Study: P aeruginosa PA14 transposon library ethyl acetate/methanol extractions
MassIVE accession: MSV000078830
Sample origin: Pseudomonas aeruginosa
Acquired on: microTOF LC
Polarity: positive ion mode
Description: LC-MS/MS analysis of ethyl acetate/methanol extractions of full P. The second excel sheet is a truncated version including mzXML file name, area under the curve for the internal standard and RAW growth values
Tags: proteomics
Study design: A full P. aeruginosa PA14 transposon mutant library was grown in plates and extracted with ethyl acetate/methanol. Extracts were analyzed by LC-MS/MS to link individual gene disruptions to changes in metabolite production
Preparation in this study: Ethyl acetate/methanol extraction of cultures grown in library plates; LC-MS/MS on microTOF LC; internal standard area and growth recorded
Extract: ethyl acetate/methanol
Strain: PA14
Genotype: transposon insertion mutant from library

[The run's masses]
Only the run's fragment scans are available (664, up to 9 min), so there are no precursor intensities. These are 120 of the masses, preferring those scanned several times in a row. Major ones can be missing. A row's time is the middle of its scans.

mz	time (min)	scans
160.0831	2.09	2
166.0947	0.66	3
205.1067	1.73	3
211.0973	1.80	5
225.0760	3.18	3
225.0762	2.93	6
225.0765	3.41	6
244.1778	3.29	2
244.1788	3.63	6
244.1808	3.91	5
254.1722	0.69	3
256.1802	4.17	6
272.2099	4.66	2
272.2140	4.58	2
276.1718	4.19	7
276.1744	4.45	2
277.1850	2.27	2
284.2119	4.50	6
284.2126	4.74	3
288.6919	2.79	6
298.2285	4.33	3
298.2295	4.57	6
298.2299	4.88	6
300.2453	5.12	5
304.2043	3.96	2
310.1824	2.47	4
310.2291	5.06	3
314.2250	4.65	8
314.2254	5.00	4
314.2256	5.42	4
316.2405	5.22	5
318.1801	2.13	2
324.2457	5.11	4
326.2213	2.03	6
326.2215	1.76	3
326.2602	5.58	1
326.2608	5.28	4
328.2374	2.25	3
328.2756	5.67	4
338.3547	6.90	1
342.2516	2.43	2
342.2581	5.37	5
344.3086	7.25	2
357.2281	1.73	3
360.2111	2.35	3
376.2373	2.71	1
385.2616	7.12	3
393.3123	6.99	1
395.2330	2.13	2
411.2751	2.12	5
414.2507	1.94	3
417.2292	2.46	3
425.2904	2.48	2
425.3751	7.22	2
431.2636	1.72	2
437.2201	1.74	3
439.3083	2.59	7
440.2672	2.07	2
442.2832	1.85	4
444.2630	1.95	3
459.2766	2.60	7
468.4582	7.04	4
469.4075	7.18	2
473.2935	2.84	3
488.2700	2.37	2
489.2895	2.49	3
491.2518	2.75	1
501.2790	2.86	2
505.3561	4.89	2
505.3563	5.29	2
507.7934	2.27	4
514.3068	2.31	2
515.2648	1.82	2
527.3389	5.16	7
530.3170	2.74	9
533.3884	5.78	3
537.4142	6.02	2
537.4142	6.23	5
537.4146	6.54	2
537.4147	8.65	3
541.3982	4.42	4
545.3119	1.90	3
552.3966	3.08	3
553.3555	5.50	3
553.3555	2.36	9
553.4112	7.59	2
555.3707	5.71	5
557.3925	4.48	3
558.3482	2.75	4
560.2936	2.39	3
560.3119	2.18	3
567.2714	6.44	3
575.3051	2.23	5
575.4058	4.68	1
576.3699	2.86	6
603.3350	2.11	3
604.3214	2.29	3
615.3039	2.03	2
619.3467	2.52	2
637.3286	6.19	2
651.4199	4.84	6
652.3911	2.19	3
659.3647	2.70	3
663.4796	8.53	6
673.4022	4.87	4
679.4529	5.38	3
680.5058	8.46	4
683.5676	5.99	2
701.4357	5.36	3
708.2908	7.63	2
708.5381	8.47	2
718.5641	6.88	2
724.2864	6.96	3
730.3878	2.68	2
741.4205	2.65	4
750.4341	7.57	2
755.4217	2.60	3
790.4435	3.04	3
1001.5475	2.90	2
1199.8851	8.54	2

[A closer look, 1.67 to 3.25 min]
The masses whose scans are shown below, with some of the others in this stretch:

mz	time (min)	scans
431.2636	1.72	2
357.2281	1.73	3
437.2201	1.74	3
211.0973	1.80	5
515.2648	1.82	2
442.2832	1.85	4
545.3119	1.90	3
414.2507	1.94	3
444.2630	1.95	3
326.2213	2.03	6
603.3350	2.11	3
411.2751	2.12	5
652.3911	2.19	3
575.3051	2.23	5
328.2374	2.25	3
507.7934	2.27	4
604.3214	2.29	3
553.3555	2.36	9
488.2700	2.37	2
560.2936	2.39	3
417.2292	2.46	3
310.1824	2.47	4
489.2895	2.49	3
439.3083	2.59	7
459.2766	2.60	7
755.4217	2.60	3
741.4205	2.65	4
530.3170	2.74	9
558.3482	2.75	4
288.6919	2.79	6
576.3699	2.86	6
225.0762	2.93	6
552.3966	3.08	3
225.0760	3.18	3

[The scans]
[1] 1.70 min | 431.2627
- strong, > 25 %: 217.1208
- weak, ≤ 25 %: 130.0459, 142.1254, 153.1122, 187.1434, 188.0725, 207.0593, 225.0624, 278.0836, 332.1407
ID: Tentative composition C18H35N6O6+. Another ion of the same compound would help confirm this.
Peaks:
  153.1122: C7H13N4+
  187.1434: C9H19N2O2+
  188.0725: C11H10NO2+
  225.0624: C8H9N4O4+

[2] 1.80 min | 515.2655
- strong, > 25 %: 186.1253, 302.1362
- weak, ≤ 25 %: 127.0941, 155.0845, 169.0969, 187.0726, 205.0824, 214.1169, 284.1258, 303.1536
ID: Tentative composition C27H39N4O4S+. A better scan would help confirm this.
Ranked candidates for C27H38N4O4S [M+H]+:
  0.24 Cc1ncsc1-c1ccc(CNC(=O)C2CCCN2C(=O)C(NC(=O)OC(C)(C)C)C(C)(C)C)cc1
  0.76 not listed
Peaks:
  155.0845: C12H11+
  169.0969: C8H13N2O2+
  187.0726: C7H11N2O4+
  214.1169: C9H16N3O3+
  284.1258: C17H18NO3+
  302.1362: C17H20NO4+
  303.1536: C17H23N2OS+

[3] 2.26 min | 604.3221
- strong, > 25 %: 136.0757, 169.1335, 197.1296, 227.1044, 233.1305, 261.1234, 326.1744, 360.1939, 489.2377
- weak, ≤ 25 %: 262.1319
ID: [M+H]+ of C29H42N6O8; a weak lead is CC(C)C(N)C(=O)N1CCCC1C(=O)NC(Cc1ccc(O)cc1)C(=O)N1CCCC1C(=O)NC(CCC(N)=O)C(=O)O or something close to it. The selected precursor is its M+1 isotope peak.

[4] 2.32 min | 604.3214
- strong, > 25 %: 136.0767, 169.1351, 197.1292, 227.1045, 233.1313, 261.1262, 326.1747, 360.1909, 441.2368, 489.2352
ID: [M+H]+ of C29H42N6O8; a weak lead is CC(C)C(N)C(=O)N1CCCC1C(=O)NC(Cc1ccc(O)cc1)C(=O)N1CCCC1C(=O)NC(CCC(N)=O)C(=O)O or something close to it. The selected precursor is its M+1 isotope peak.

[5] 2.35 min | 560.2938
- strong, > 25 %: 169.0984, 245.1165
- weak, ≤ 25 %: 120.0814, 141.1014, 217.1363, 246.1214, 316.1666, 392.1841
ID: Likely formula C24H41N5O10 ([M+H]+, ion C24H42N5O10+). Likely class: Polypeptides. A better scan would help confirm this.
Ranked candidates for C24H41N5O10 [M+H]+:
  0.10 CCC(C)C(NC(=O)C(CCC(=O)O)NC(=O)C(N)C(C)O)C(=O)N1CCCC1C(=O)NC(C(=O)O)C(C)O (in silico)
  0.06 CC(C)CC(NC(=O)C(CCC(=O)O)NC(=O)C(N)C(C)O)C(=O)N1CCCC1C(=O)NC(C(=O)O)C(C)O (in silico)
  0.84 not listed
Peaks:
  120.0814: C8H10N+
  141.1014: C7H13N2O+
  169.0984: C8H13N2O2+
  245.1165: C15H17O3+

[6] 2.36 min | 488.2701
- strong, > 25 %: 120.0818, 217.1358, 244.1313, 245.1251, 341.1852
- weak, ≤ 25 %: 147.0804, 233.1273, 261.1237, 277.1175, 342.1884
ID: Tentative composition C21H38N5O8+. This spectrum alone may not be enough to confirm it.
Peaks:
  120.0818: C8H10N+
  147.0804: C10H11O+
  217.1358: C13H17N2O+
  233.1273: C13H17N2O2+
  245.1251: C9H17N4O4+
  261.1237: C14H17N2O3+

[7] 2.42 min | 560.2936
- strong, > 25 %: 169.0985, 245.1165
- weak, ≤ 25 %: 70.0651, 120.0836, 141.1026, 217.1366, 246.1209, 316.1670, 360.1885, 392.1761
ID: Likely formula C24H41N5O10 ([M+H]+, ion C24H42N5O10+). A better scan would help confirm this.
Ranked candidates for C24H41N5O10 [M+H]+:
  0.09 CCC(C)C(NC(=O)C(CCC(=O)O)NC(=O)C(N)C(C)O)C(=O)N1CCCC1C(=O)NC(C(=O)O)C(C)O (in silico)
  0.05 CC(C)CC(NC(=O)C(CCC(=O)O)NC(=O)C(N)C(C)O)C(=O)N1CCCC1C(=O)NC(C(=O)O)C(C)O (in silico)
  0.86 not listed
Peaks:
  70.0651: C4H8N+
  141.1026: C7H13N2O+
  169.0985: C8H13N2O2+
  245.1165: C15H17O3+
  392.1761: C14H26N5O8+ loss of C10H16O2

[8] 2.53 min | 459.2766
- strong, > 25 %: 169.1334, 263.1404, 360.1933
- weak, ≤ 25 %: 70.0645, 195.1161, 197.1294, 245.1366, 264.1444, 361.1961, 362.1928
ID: Tentative composition C27H39O6+. This spectrum alone may not be enough to confirm it. Much of the strong signal is not assigned to this ion.

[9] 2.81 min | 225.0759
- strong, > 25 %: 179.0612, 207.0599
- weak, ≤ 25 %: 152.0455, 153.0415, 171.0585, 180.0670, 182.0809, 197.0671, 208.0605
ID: Tentative composition C12H9N4O+. A better scan would help confirm this.

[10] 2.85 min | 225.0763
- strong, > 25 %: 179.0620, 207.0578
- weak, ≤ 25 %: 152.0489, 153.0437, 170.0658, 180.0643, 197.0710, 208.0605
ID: Tentative composition C12H9N4O+.

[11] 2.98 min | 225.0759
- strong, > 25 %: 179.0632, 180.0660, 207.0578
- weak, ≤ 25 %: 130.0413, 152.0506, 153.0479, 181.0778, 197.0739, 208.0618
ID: Tentative composition C12H9N4O+. Much of the strong signal is not assigned to this ion.

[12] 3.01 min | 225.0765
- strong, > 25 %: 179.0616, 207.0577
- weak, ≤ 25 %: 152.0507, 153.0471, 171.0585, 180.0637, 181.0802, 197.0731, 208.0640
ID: Tentative composition C12H9N4O+.

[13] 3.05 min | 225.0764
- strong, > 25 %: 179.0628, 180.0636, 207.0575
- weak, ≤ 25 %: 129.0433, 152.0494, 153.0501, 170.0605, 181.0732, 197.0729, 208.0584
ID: Tentative composition C12H9N4O+. Much of the strong signal is not assigned to this ion.

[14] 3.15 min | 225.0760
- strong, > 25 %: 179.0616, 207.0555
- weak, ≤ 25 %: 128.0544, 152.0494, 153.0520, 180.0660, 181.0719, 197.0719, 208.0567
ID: Tentative composition C12H9N4O+.

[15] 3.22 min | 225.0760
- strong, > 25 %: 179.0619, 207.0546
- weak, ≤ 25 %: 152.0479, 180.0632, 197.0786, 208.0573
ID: Tentative composition C12H9N4O+.

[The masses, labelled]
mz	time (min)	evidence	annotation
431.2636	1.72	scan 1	tentatively C18H35N6O6+
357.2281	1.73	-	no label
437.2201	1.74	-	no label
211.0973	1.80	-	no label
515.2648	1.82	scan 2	tentatively C27H39N4O4S+
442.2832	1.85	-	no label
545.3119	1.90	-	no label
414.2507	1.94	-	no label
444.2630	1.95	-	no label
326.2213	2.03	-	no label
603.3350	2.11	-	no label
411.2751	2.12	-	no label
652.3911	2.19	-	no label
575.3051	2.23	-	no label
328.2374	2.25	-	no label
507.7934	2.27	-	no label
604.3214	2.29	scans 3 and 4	perhaps an isotope peak of C29H43N6O8+
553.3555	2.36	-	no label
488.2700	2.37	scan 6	tentatively C21H38N5O8+
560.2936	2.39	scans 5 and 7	probably C24H41N5O10 [M+H]+
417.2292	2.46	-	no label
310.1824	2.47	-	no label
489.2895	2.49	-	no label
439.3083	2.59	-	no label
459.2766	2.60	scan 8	tentatively C27H39O6+ (the spectrum may be mixed)
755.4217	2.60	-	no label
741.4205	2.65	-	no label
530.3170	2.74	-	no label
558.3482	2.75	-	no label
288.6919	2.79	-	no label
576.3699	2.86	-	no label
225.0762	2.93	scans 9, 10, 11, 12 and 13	tentatively C12H9N4O+
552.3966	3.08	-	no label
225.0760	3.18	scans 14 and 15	tentatively C12H9N4O+